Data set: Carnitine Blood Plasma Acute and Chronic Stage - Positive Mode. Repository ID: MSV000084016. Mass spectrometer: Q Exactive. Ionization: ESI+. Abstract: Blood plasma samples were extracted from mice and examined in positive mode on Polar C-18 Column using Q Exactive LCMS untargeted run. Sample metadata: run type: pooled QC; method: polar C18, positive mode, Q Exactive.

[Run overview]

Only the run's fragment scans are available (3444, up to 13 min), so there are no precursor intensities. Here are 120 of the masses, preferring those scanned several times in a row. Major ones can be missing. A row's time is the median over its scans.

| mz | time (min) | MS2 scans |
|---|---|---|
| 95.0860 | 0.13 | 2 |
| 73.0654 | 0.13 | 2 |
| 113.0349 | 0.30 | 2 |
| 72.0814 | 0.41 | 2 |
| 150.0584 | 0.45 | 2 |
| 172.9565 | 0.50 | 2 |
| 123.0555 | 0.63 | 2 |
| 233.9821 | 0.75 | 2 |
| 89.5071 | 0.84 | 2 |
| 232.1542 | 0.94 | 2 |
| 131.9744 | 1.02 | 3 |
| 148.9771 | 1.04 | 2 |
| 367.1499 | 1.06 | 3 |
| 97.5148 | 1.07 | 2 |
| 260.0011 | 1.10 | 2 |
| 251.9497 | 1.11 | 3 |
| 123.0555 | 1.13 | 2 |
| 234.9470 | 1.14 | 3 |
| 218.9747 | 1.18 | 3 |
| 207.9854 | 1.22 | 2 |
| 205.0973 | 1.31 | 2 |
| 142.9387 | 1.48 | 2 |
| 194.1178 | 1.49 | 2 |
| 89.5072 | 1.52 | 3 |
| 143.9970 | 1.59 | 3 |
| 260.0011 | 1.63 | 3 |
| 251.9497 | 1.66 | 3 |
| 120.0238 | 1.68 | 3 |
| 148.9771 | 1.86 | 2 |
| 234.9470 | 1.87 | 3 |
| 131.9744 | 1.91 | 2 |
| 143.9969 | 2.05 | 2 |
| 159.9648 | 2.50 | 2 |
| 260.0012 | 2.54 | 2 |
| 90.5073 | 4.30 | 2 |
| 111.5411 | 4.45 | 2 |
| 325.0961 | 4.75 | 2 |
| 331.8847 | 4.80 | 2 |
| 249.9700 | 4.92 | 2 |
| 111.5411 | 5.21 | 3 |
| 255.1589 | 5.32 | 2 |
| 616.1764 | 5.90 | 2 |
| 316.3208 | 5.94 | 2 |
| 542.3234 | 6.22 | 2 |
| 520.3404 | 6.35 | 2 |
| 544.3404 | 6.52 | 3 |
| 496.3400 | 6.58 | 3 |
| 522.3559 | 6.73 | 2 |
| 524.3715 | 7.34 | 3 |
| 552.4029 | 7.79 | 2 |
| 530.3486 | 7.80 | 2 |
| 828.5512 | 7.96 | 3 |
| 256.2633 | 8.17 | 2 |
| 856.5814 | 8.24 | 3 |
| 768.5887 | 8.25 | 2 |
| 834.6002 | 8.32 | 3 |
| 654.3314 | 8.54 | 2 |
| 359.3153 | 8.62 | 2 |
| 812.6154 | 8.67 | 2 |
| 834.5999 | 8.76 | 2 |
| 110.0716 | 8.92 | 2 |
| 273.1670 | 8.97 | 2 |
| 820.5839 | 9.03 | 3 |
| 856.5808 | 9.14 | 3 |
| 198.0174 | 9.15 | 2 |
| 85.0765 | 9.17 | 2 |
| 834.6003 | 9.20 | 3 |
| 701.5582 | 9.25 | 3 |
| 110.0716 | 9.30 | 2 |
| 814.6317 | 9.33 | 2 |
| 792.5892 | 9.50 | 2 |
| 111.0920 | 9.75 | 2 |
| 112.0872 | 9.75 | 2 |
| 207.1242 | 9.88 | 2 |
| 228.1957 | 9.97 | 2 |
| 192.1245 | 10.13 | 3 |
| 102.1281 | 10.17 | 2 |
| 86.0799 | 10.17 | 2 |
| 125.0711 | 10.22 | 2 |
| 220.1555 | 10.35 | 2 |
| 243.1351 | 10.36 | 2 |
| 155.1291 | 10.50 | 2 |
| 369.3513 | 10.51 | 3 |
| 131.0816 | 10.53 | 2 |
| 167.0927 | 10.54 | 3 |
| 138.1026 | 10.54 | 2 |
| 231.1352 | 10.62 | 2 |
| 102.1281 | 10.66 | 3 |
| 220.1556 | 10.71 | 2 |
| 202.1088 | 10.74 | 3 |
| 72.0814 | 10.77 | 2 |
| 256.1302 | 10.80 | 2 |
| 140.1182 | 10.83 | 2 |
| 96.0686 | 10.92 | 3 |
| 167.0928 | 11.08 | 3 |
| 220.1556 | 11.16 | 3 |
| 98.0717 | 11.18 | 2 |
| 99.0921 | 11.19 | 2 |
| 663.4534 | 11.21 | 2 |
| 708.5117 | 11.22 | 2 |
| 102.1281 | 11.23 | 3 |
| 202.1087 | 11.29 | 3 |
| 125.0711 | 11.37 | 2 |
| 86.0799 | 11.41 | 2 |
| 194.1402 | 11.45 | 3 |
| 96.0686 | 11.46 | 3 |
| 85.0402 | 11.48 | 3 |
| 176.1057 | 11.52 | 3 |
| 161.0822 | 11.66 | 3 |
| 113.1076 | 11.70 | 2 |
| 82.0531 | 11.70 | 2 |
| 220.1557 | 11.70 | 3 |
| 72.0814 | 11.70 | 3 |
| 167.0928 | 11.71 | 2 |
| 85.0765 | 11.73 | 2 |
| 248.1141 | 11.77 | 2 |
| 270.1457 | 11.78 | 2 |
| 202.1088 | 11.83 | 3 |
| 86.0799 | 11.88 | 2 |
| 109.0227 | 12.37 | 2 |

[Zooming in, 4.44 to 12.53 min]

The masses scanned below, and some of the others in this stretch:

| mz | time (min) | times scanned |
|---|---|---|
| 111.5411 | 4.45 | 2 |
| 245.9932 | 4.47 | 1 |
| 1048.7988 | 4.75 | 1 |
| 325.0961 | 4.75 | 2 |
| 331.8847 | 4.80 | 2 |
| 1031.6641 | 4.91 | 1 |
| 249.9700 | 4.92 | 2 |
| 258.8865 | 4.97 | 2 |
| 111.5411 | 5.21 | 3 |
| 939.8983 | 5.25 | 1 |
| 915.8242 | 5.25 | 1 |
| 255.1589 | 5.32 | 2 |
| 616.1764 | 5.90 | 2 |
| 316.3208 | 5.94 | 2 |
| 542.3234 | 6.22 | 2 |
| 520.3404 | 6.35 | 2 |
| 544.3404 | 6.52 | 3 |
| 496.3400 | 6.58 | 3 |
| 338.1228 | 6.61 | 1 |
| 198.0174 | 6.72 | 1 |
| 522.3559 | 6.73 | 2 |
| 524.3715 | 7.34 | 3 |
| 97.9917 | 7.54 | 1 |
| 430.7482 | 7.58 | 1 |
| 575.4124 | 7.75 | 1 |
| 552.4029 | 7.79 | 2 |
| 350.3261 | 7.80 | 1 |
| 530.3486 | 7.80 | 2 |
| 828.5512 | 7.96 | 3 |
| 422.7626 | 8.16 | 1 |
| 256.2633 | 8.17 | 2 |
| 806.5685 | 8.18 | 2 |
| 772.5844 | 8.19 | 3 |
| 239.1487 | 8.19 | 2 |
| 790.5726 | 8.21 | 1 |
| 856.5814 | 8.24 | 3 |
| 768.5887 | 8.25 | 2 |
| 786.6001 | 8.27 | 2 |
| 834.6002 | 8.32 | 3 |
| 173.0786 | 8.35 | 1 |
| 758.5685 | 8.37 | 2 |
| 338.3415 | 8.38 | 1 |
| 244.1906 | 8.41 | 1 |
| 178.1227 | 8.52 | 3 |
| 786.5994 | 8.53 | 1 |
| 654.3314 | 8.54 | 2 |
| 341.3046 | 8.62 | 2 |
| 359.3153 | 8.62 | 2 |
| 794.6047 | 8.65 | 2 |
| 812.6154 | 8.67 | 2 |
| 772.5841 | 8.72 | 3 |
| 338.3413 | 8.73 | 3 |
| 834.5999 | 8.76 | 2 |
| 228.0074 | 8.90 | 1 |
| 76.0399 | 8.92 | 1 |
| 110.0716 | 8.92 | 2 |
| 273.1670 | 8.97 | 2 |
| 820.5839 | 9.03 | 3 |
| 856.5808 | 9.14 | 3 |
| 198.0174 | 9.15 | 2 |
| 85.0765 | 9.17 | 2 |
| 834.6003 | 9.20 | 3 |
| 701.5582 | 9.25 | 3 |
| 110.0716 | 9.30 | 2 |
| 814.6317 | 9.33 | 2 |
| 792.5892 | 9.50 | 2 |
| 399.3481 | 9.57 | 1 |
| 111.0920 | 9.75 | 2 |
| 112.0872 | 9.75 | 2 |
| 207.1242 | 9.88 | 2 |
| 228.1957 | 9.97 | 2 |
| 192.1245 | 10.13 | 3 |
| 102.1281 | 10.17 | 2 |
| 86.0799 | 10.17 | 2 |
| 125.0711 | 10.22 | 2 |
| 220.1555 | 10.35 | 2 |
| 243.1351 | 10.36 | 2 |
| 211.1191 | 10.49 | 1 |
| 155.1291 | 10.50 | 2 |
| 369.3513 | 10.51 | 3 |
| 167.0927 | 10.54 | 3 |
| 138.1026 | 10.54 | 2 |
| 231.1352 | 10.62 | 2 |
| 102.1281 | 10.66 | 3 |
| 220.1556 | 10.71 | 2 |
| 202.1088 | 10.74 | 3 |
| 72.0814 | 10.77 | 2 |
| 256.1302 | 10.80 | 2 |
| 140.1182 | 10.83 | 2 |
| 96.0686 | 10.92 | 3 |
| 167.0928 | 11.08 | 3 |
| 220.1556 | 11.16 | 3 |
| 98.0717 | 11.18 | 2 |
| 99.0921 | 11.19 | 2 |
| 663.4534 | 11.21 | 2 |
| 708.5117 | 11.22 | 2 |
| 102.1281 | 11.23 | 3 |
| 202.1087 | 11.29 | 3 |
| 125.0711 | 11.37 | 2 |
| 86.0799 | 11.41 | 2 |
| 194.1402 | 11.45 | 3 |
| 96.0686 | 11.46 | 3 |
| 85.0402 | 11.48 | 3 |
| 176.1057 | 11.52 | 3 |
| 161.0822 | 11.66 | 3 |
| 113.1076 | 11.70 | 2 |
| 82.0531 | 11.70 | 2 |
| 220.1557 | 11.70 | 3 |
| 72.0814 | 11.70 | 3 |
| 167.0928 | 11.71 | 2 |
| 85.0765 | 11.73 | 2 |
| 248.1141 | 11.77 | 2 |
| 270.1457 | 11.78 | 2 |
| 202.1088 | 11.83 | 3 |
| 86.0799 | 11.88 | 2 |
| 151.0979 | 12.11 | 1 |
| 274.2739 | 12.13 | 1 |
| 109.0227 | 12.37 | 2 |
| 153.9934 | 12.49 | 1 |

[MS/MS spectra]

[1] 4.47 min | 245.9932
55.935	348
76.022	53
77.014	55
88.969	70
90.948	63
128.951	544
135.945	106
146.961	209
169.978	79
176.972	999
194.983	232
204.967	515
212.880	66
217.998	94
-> Reads as inorganic or metal-containing ion.

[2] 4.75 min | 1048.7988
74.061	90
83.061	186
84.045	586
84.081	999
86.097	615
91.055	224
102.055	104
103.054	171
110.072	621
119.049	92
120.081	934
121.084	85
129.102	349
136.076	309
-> Low-mass fragments fit 136.076 C8H10NO+, 120.081 C8H10N+, 110.072 C5H8N3+, 103.054 C8H7+, 102.055 C4H8NO2+, 91.055 C7H7+, 86.097 C5H12N+, 84.081 C5H10N+, 84.045 C4H6NO+, 83.061 C4H7N2+, 74.061 C3H8NO+. Commonly read as 136.076 (tyrosine immonium), 120.081 (phenylalanine immonium), 110.072 (histidine immonium), though other structures fit. No confident formula. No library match.

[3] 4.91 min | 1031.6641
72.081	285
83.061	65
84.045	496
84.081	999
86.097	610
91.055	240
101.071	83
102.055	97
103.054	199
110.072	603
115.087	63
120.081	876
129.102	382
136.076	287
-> Low-mass fragments fit 120.081 C8H10N+, 115.087 C5H11N2O+, 110.072 C5H8N3+, 103.054 C8H7+, 102.055 C4H8NO2+, 101.071 C4H9N2O+, 91.055 C7H7+, 86.097 C5H12N+, 84.081 C5H10N+, 84.045 C4H6NO+, 83.061 C4H7N2+, 72.081 C4H10N+. Commonly read as 120.081 (phenylalanine immonium), 110.072 (histidine immonium), 91.055 (benzyl or tropylium), though other structures fit. No confident formula. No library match.

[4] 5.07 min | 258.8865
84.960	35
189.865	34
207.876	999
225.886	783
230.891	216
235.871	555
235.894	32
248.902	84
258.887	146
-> Likely iron adduct ion: Fe2C4H5NO5+.

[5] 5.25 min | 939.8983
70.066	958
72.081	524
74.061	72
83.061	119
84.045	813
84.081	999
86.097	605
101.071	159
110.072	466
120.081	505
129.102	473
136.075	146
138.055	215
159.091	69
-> Low-mass fragments fit 159.091 C10H11N2+, 120.081 C8H10N+, 110.072 C5H8N3+, 101.071 C4H9N2O+, 86.097 C5H12N+, 84.081 C5H10N+, 84.045 C4H6NO+, 83.061 C4H7N2+, 74.061 C3H8NO+, 72.081 C4H10N+, 70.066 C4H8N+. Commonly read as 120.081 (phenylalanine immonium), 110.072 (histidine immonium), 86.097 (leucine or isoleucine immonium), though other structures fit. No confident formula. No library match.

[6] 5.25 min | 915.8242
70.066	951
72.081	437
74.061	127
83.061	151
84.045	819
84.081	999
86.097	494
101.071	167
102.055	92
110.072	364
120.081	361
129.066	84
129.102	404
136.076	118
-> Low-mass fragments fit 129.066 C5H9N2O2+, 120.081 C8H10N+, 110.072 C5H8N3+, 102.055 C4H8NO2+, 101.071 C4H9N2O+, 86.097 C5H12N+, 84.081 C5H10N+, 84.045 C4H6NO+, 83.061 C4H7N2+, 74.061 C3H8NO+, 72.081 C4H10N+, 70.066 C4H8N+. Commonly read as 120.081 (phenylalanine immonium), 110.072 (histidine immonium), 86.097 (leucine or isoleucine immonium), though other structures fit. No confident formula. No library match.

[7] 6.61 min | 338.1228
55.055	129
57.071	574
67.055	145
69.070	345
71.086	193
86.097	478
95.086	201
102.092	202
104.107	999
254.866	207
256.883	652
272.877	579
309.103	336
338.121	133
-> Low-mass fragments fit 104.107 C5H14NO+, 102.092 C5H12NO+, 95.086 C7H11+, 86.097 C5H12N+, 71.086 C5H11+, 69.070 C5H9+, 67.055 C5H7+, 57.071 C4H9+, 55.055 C4H7+. Commonly read as 104.107 (choline), 86.097 (leucine or isoleucine immonium), though other structures fit. No confident formula. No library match.

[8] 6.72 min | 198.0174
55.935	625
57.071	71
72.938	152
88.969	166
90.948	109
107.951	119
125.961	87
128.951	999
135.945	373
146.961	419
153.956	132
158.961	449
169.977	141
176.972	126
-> Reads as inorganic or metal-containing ion.

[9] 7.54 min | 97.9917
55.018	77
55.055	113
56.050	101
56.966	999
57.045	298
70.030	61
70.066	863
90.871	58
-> No confident formula. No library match.

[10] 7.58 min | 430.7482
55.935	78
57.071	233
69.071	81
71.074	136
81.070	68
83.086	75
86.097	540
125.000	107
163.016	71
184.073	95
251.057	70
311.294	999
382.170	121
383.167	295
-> Low-mass fragments fit 86.097 C5H12N+, 83.086 C6H11+, 81.070 C6H9+, 69.071 C5H9+, 57.071 C4H9+. No confident formula. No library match.

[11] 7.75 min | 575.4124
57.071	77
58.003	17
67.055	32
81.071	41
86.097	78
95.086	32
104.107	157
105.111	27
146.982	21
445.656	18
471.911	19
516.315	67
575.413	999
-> Low-mass fragments fit 104.107 C5H14NO+, 95.086 C7H11+, 86.097 C5H12N+, 81.071 C6H9+, 67.055 C5H7+, 57.071 C4H9+. Commonly read as 104.107 (choline), 86.097 (leucine or isoleucine immonium), though other structures fit. No confident formula. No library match.

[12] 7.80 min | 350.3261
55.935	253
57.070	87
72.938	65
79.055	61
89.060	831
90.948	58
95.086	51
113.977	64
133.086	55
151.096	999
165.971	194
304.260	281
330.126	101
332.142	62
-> [M+NH4]+ of C19H40O4; a weak lead is 2-[2-(2-tridecoxyethoxy)ethoxy]ethanol, CCCCCCCCCCCCCOCCOCCOCCO or something close to it.
Peaks: 57.070 C4H9+ | 79.055 C6H7+ | 95.086 C7H11+ | 151.096 C6H15O4+ (C13H29N lost)
Candidates for C19H40O4 [M+NH4]+, with the chance of each: 2-[2-(2-tridecoxyethoxy)ethoxy]ethanol, CCCCCCCCCCCCCOCCOCCOCCO (0.46) | 2-[2-(2-tridecan-2-yloxyethoxy)ethoxy]ethanol, CCCCCCCCCCCC(C)OCCOCCOCCO (0.09) | not listed (0.45)

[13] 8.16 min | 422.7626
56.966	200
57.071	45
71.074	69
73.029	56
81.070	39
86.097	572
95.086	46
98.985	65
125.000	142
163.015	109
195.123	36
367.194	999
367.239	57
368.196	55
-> Low-mass fragments fit 86.097 C5H12N+, 73.029 C3H5O2+. No confident formula. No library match.

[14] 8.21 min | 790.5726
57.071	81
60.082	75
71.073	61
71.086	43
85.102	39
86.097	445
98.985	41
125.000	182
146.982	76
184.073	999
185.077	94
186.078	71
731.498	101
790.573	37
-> Ion formula probably C44H82NNaO7P+. Class: Glycerophospholipids.
Peaks: 57.071 C4H9+ | 60.082 C3H10N+ | 71.086 C5H11+ | 86.097 C5H12N+ | 146.982 C2H5NaO4P+ | 731.498 C41H73NaO7P+ (C3H9N lost) | 790.573 C44H82NNaO7P+ precursor

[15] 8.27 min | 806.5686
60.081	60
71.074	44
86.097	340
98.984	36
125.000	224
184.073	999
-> [M+H]+ of PC 38:6, C46H80NO8P.
Peaks: 60.081 C3H10N+ | 86.097 C5H12N+ | 125.000 C2H6O4P+ | 184.073 C5H15NO4P+

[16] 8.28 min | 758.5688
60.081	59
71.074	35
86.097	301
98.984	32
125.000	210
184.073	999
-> Lipid: PC 34:2 (C42H80NO8P, [M+H]+).
Peaks: 60.081 C3H10N+ | 86.097 C5H12N+ | 125.000 C2H6O4P+ | 184.073 C5H15NO4P+

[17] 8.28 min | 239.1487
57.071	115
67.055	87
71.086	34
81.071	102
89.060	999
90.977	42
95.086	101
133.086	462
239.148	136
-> Ion formula C10H23O6+; adduct and structure open.
Peaks: 57.071 C4H9+ (C6H14O6 lost) | 67.055 C5H7+ | 81.071 C6H9+ | 89.060 C4H9O2+ (C6H14O4 lost) | 95.086 C7H11+ | 133.086 C6H13O3+ (C4H10O3 lost) | 239.148 C10H23O6+ precursor

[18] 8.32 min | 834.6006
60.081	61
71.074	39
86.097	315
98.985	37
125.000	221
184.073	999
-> phosphatidylcholine; PC 40:6; C48H84NO8P; [M+H]+. Only the total of carbons and double bonds is known.
Peaks: 60.081 C3H10N+ | 86.097 C5H12N+ | 125.000 C2H6O4P+ | 184.073 C5H15NO4P+

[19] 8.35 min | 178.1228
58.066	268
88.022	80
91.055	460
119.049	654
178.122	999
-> Ion formula C11H16NO+; adduct and structure open. Class: Benzene and substituted derivatives.
Peaks: 58.066 C3H8N+ (C8H8O lost) | 91.055 C7H7+ (C4H9NO lost) | 119.049 C8H7O+ (C3H9N lost) | 178.122 C11H16NO+ precursor
Candidates for C11H16NO [M]+, with the chance of each: (3-formylphenyl)methyl-trimethylazanium, C[N+](C)(C)Cc1cccc(C=O)c1 (0.34) | (2-formylphenyl)methyl-trimethylazanium, C[N+](C)(C)Cc1ccccc1C=O (0.27) | trimethyl(phenacyl)azanium, C[N+](C)(C)CC(=O)c1ccccc1 (0.16) | (4-formylphenyl)methyl-trimethylazanium, C[N+](C)(C)Cc1ccc(C=O)cc1 (0.04) | not listed (0.19)

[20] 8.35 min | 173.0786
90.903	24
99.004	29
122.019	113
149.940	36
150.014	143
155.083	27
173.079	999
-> Ion formula C6H14NaO4+; adduct and structure open. This ion alone may not settle the call.

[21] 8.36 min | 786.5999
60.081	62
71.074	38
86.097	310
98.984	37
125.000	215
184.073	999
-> phosphatidylcholine; PC 36:2; C44H84NO8P; [M+H]+.
Peaks: 60.081 C3H10N+ | 86.097 C5H12N+ | 125.000 C2H6O4P+ | 184.073 C5H15NO4P+

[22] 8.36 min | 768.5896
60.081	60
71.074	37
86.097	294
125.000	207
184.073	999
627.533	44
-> Lipid: PC O-36:4 (C44H82NO7P, [M+H]+).
Peaks: 60.081 C3H10N+ | 86.097 C5H12N+ | 125.000 C2H6O4P+ | 184.073 C5H15NO4P+

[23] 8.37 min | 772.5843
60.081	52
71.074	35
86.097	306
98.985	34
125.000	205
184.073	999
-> Ion formula C43H83NO8P+; adduct and structure open.
Peaks: 60.081 C3H10N+ | 86.097 C5H12N+ | 125.000 C2H6O4P+ | 184.073 C5H15NO4P+

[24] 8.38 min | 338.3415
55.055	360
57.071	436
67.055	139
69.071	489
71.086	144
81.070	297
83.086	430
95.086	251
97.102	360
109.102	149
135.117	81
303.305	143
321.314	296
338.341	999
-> [M+H]+ of FA 22:1 amide, C22H43NO; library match, given at the level the spectrum supports.
Peaks: 55.055 C4H7+ | 57.071 C4H9+ | 67.055 C5H7+ | 69.071 C5H9+ | 71.086 C5H11+ | 81.070 C6H9+ | 83.086 C6H11+ | 95.086 C7H11+ | 97.102 C7H13+ | 109.102 C8H13+ | 135.117 C10H15+ | 303.305 C22H39+ (H2O + NH3 lost) | 338.341 C22H44NO+ precursor

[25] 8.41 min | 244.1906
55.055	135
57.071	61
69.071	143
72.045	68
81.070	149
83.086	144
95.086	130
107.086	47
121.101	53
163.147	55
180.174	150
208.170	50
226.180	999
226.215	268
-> Ion C13H26NO3+, likely [M+H]+ of C13H25NO3; structure open.
Peaks: 55.055 C4H7+ (C9H19NO3 lost) | 57.071 C4H9+ (C9H17NO3 lost) | 69.071 C5H9+ (C8H17NO3 lost) | 72.045 C3H6NO+ (C10H20O2 lost) | 81.070 C6H9+ (C7H17NO3 lost) | 83.086 C6H11+ (C7H15NO3 lost) | 95.086 C7H11+ (C6H15NO3 lost) | 107.086 C8H11+ | 121.101 C9H13+ | 180.174 C12H22N+ (CH2O2 + H2O lost) | 208.170 C13H22NO+ (2 H2O lost) | 226.180 C13H24NO2+ (H2O lost)
Candidates for C13H25NO3 [M+H]+, with the chance of each: CN(C)C(=O)CCCCCCCCCC(=O)O (in silico) (0.09) | N-Undecanoylglycine, CCCCCCCCCCC(=O)NCC(=O)O (0.04) | 12-formamidododecanoic acid, O=CNCCCCCCCCCCCC(=O)O (0.04) | 12-(methylamino)-12-oxododecanoic acid, CNC(=O)CCCCCCCCCCC(=O)O (0.03) | not listed (0.80)

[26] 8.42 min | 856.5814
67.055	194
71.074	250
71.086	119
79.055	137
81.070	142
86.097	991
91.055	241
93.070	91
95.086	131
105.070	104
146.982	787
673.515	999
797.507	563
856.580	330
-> Elutes with scan 18, and together they fit one molecule, C48H84NO8P, as [M+H]+ there and [M+Na]+ here. The ion is then C48H84NNaO8P+.
Peaks: 67.055 C5H7+ | 71.086 C5H11+ | 79.055 C6H7+ | 81.070 C6H9+ | 86.097 C5H12N+ | 91.055 C7H7+ | 93.070 C7H9+ | 95.086 C7H11+ | 105.070 C8H9+ | 146.982 C2H5NaO4P+ | 856.580 C48H84NNaO8P+ precursor

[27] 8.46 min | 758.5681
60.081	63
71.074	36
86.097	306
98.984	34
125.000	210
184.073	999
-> Lipid: PC 34:2 (C42H80NO8P, [M+H]+).
Peaks: 60.081 C3H10N+ | 86.097 C5H12N+ | 125.000 C2H6O4P+ | 184.073 C5H15NO4P+

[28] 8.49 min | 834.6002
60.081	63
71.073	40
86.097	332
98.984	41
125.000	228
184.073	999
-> [M+H]+ of PC 40:6, C48H84NO8P (rule-based lipid annotation).
Peaks: 60.081 C3H10N+ | 86.097 C5H12N+ | 98.984 H4O4P+ | 125.000 C2H6O4P+ | 184.073 C5H15NO4P+

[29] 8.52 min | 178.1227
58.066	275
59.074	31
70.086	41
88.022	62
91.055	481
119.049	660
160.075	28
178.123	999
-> Ion formula C11H16NO+; adduct and structure open.
Peaks: 58.066 C3H8N+ (C8H8O lost) | 91.055 C7H7+ (C4H9NO lost) | 119.049 C8H7O+ (C3H9N lost) | 178.123 C11H16NO+ precursor
Candidates for C11H16NO [M]+, with the chance of each: (3-formylphenyl)methyl-trimethylazanium, C[N+](C)(C)Cc1cccc(C=O)c1 (0.34) | (2-formylphenyl)methyl-trimethylazanium, C[N+](C)(C)Cc1ccccc1C=O (0.27) | trimethyl(phenacyl)azanium, C[N+](C)(C)CC(=O)c1ccccc1 (0.16) | (4-formylphenyl)methyl-trimethylazanium, C[N+](C)(C)Cc1ccc(C=O)cc1 (0.04) | not listed (0.19)

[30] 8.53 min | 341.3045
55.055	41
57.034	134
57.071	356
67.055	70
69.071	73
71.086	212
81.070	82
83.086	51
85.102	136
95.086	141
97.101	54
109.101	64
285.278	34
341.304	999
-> Ion formula C21H41O3+; adduct and structure open.
Peaks: 55.055 C4H7+ | 57.034 C3H5O+ | 57.071 C4H9+ | 67.055 C5H7+ | 69.071 C5H9+ | 71.086 C5H11+ | 81.070 C6H9+ | 83.086 C6H11+ | 85.102 C6H13+ | 95.086 C7H11+ | 97.101 C7H13+ | 109.101 C8H13+ | 341.304 C21H41O3+ precursor

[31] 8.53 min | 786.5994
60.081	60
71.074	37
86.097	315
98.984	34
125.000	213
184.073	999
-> Level 3: PC 36:2 | C44H84NO8P | [M+H]+.
Peaks: 60.081 C3H10N+ | 86.097 C5H12N+ | 125.000 C2H6O4P+ | 184.073 C5H15NO4P+

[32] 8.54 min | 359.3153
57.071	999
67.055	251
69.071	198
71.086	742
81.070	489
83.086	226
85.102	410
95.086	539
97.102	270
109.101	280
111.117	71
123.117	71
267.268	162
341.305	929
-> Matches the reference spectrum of MG 18:0: C21H42O4, ion [M+H]+. The spectrum gives chain length, not branching or attachment site.
Peaks: 57.071 C4H9+ | 67.055 C5H7+ | 69.071 C5H9+ | 71.086 C5H11+ | 81.070 C6H9+ | 83.086 C6H11+ | 85.102 C6H13+ | 95.086 C7H11+ | 97.102 C7H13+ | 109.101 C8H13+ | 111.117 C8H15+ | 123.117 C9H15+ | 267.268 C18H35O+ (C3H8O3 lost) | 341.305 C21H41O3+ (H2O lost)

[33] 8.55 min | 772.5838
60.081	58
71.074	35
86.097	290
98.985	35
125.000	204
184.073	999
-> Ion formula C43H83NO8P+; adduct and structure open. Class: Glycerophospholipids.
Peaks: 60.081 C3H10N+ | 86.097 C5H12N+ | 125.000 C2H6O4P+ | 184.073 C5H15NO4P+

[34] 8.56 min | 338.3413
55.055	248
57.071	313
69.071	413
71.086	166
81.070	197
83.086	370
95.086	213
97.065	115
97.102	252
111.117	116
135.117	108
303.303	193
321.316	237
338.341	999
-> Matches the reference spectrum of FA 22:1 amide: C22H43NO, ion [M+H]+. The chain is known only by its carbons and double bonds.
Peaks: 55.055 C4H7+ | 57.071 C4H9+ | 69.071 C5H9+ | 71.086 C5H11+ | 81.070 C6H9+ | 83.086 C6H11+ | 95.086 C7H11+ | 97.065 C6H9O+ | 97.102 C7H13+ | 111.117 C8H15+ | 135.117 C10H15+ | 321.316 C22H41O+ (NH3 lost) | 338.341 C22H44NO+ precursor

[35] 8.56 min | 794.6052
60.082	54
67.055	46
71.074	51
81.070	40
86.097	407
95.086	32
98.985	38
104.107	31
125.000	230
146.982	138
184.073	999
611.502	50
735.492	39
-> [M+H]+ of PC O-38:5, C46H84NO7P.
Peaks: 60.082 C3H10N+ | 67.055 C5H7+ | 86.097 C5H12N+ | 125.000 C2H6O4P+ | 184.073 C5H15NO4P+ | 611.502 C33H72O7P+ (C13H13N lost)

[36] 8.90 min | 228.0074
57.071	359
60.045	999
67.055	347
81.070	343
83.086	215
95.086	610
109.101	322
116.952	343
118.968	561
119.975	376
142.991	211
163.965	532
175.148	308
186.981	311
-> No confident formula. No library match.

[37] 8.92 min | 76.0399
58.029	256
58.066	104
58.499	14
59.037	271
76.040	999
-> Ion formula probably C2H6NO2+.
Peaks: 58.029 C2H4NO+ (H2O lost) | 76.040 C2H6NO2+ precursor
Candidates for C2H5NO2 [M+H]+, with the chance of each: N,N-dihydroxyethenamine, C=CN(O)O (0.11) | Glycine, NCC(=O)O (0.08) | Nitroethane, CC[N+](=O)[O-] (0.06) | 2-hydroxyacetamide, NC(=O)CO (0.05) | Acetohydroxamic acid, CC(=O)NO (0.04) | not listed (0.66)

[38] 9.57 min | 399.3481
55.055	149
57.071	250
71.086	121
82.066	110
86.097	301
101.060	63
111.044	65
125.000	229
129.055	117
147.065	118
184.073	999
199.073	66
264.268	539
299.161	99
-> Low-mass fragments fit 101.060 C5H9O2+, 86.097 C5H12N+, 82.066 C5H8N+, 71.086 C5H11+, 57.071 C4H9+, 55.055 C4H7+. No confident formula. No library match.

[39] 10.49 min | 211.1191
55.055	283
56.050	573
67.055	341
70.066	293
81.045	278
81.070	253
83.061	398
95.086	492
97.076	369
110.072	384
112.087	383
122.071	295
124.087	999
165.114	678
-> Ion formula probably C9H15N4O2+.
Peaks: 55.055 C4H7+ (C5H8N4O2 lost) | 56.050 C3H6N+ (C6H9N3O2 lost) | 67.055 C5H7+ (C4H8N4O2 lost) | 70.066 C4H8N+ (C5H7N3O2 lost) | 81.045 C4H5N2+ (C5H10N2O2 lost) | 81.070 C6H9+ (C3H6N4O2 lost) | 83.061 C4H7N2+ (C5H8N2O2 lost) | 95.086 C7H11+ (C2H4N4O2 lost) | 97.076 C5H9N2+ (C4H6N2O2 lost) | 110.072 C5H8N3+ (C4H7NO2 lost) | 112.087 C5H10N3+ (C4H5NO2 lost) | 122.071 C6H8N3+ (C3H7NO2 lost) | 124.087 C6H10N3+ (C3H5NO2 lost) | 165.114 C8H13N4+ (CH2O2 lost)

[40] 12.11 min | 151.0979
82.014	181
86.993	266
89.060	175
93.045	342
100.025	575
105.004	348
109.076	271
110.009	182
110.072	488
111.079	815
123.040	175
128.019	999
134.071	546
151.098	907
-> Ion formula C7H11N4+; adduct and structure open.

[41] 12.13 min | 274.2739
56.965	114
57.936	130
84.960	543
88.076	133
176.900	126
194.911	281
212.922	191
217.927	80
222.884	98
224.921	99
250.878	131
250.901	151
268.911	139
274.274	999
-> Ion formula C16H36NO2+; adduct and structure open. Some main peaks are unassigned, so the spectrum may be mixed.

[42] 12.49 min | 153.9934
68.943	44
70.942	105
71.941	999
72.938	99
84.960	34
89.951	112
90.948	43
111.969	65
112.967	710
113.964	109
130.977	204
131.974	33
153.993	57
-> Reads as inorganic or metal-containing ion.

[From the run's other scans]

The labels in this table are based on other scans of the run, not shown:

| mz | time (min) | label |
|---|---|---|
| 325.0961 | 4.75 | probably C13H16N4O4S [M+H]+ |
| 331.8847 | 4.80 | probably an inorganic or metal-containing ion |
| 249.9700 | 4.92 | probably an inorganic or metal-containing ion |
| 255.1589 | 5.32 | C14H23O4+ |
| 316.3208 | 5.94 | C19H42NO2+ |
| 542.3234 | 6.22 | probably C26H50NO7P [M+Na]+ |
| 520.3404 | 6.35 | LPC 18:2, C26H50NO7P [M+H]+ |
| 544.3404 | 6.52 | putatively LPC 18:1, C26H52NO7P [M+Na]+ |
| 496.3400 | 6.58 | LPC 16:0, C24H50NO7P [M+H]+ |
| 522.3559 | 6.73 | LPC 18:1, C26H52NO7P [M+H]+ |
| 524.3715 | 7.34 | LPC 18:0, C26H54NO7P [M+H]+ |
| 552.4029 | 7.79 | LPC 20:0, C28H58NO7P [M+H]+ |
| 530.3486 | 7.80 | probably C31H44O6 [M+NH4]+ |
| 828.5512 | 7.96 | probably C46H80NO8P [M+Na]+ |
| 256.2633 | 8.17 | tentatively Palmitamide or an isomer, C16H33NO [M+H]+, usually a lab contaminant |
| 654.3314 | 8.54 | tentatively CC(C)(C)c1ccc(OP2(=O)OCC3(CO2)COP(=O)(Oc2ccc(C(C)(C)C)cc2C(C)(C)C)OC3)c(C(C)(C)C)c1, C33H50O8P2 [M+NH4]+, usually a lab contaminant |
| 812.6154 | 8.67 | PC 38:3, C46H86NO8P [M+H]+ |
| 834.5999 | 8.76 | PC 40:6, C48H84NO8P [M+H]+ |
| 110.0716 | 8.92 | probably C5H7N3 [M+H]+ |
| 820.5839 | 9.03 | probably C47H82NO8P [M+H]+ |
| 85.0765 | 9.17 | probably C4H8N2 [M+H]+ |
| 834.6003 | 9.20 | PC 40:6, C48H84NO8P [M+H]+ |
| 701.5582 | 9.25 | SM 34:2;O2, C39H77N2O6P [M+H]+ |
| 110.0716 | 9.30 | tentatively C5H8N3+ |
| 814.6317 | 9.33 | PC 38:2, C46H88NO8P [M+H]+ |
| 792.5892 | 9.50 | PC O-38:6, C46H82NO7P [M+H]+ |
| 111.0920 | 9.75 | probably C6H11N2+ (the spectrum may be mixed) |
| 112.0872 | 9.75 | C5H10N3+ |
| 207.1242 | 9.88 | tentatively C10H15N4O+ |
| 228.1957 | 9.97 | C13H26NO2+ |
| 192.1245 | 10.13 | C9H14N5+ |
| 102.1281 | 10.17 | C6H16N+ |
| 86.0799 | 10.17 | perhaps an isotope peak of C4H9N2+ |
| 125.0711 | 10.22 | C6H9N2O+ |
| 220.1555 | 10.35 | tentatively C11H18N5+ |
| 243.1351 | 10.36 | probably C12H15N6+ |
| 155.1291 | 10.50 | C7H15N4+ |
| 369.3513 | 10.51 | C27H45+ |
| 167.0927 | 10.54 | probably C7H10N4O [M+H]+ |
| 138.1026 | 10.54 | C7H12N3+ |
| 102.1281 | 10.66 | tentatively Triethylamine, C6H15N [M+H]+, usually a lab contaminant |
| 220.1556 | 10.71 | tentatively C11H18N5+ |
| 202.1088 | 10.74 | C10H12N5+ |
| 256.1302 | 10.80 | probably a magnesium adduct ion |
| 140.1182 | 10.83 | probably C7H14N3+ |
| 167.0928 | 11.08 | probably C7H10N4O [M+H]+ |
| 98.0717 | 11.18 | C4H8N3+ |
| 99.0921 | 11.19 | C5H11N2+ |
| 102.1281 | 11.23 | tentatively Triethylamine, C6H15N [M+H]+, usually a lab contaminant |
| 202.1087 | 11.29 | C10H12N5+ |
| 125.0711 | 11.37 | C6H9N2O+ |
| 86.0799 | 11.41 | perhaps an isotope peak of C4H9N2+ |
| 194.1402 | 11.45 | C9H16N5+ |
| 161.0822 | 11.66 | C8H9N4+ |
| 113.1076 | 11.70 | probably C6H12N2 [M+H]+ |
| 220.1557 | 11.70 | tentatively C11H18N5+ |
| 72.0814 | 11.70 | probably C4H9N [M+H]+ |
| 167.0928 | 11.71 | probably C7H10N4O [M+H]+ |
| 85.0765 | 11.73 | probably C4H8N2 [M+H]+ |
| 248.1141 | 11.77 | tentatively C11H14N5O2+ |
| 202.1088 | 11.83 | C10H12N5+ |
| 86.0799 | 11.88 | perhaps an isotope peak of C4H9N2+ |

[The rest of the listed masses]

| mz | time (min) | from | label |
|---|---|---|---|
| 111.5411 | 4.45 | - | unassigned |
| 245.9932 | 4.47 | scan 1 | probably an inorganic or metal-containing ion |
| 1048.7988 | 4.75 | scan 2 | unassigned |
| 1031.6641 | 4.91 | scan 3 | unassigned |
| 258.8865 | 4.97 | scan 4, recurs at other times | probably an iron adduct ion (perhaps background, or a peak's tail) |
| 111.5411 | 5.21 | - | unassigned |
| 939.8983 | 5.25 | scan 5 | unassigned |
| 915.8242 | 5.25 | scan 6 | unassigned |
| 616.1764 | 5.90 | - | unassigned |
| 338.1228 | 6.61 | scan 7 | unassigned |
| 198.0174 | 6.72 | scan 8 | probably an inorganic or metal-containing ion |
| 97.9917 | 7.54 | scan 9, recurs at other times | unassigned (perhaps background, or a peak's tail) |
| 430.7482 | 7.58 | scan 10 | unassigned |
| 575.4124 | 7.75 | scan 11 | unassigned |
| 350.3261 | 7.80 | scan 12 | tentatively 2-[2-(2-tridecoxyethoxy)ethoxy]ethanol or an isomer, C19H40O4 [M+NH4]+, usually a lab contaminant |
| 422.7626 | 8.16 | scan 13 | unassigned |
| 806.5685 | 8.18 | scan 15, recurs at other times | PC 38:6, C46H80NO8P [M+H]+ (perhaps background, or a peak's tail) |
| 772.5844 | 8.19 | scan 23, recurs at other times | C43H83NO8P+ (perhaps background, or a peak's tail) |
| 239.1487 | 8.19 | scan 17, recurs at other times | C10H23O6+ (perhaps background, or a peak's tail) |
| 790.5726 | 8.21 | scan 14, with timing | probably [M+Na]+ of the molecule that gives 768.5887 (PC O-36:4) |
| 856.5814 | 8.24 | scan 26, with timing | probably [M+Na]+ of the molecule that gives 834.6002 (PC 40:6) |
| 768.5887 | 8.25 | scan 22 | PC O-36:4, C44H82NO7P [M+H]+ |
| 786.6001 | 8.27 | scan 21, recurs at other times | PC 36:2, C44H84NO8P [M+H]+ (perhaps background, or a peak's tail) |
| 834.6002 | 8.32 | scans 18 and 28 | PC 40:6, C48H84NO8P [M+H]+ |
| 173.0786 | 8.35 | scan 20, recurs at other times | probably C6H14NaO4+ (perhaps background, or a peak's tail) |
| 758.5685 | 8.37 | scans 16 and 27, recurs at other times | PC 34:2, C42H80NO8P [M+H]+ (perhaps background, or a peak's tail) |
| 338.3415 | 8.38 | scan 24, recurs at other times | putatively FA 22:1 amide, C22H43NO [M+H]+, usually a lab contaminant (perhaps background, or a peak's tail) |
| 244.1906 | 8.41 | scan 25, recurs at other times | probably C13H25NO3 [M+H]+ (perhaps background, or a peak's tail) |
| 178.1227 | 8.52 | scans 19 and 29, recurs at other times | C11H16NO+ (perhaps background, or a peak's tail) |
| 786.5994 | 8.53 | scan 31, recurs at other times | PC 36:2, C44H84NO8P [M+H]+ (perhaps background, or a peak's tail) |
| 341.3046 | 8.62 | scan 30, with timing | probably [M+H-H2O]+ of the molecule that gives 359.3153 (putatively MG 18:0) |
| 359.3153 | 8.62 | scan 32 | putatively MG 18:0, C21H42O4 [M+H]+ |
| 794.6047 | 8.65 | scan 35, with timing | PC O-38:5, C46H84NO7P [M+H]+, though it may just be [M+H-H2O]+ of the molecule that gives 812.6154 (PC 38:3) |
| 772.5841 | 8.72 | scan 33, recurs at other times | C43H83NO8P+ (perhaps background, or a peak's tail) |
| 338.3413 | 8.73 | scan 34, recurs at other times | putatively FA 22:1 amide, C22H43NO [M+H]+, usually a lab contaminant (perhaps background, or a peak's tail) |
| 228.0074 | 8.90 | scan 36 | unassigned |
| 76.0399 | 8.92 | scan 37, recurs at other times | tentatively C2H6NO2+ (perhaps background, or a peak's tail) |
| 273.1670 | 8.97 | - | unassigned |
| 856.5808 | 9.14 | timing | probably [M+Na]+ of the molecule that gives 834.6003 (PC 40:6) |
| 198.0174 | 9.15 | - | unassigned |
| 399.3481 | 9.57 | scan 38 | unassigned |
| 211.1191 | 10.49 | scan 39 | tentatively C9H15N4O2+ |
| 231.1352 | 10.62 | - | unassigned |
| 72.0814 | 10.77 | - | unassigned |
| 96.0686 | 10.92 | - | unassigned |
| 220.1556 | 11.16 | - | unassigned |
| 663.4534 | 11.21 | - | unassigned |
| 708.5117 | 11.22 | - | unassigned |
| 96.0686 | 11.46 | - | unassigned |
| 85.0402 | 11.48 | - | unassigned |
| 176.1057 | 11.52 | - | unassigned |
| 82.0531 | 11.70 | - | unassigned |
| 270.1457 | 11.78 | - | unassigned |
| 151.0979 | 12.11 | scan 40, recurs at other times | probably C7H11N4+ (perhaps background, or a peak's tail) |
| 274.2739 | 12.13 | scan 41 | probably C16H36NO2+ (the spectrum may be mixed) |
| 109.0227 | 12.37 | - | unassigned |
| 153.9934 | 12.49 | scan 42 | probably an inorganic or metal-containing ion |

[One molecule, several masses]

- At 8.25 min, 2 masses probably come from one molecule, PC O-36:4 (C44H82NO7P): 768.5887 [M+H]+ and 790.5726 [M+Na]+.
- At 8.32 min, 2 masses probably come from one molecule, PC 40:6 (C48H84NO8P): 834.6002 [M+H]+ and 856.5814 [M+Na]+.
- At 8.62 min, 2 masses probably come from one molecule, putatively MG 18:0 (C21H42O4): 359.3153 [M+H]+ and 341.3046 [M+H-H2O]+.
- At 9.20 min, 2 masses probably come from one molecule, PC 40:6 (C48H84NO8P): 834.6003 [M+H]+ and 856.5808 [M+Na]+.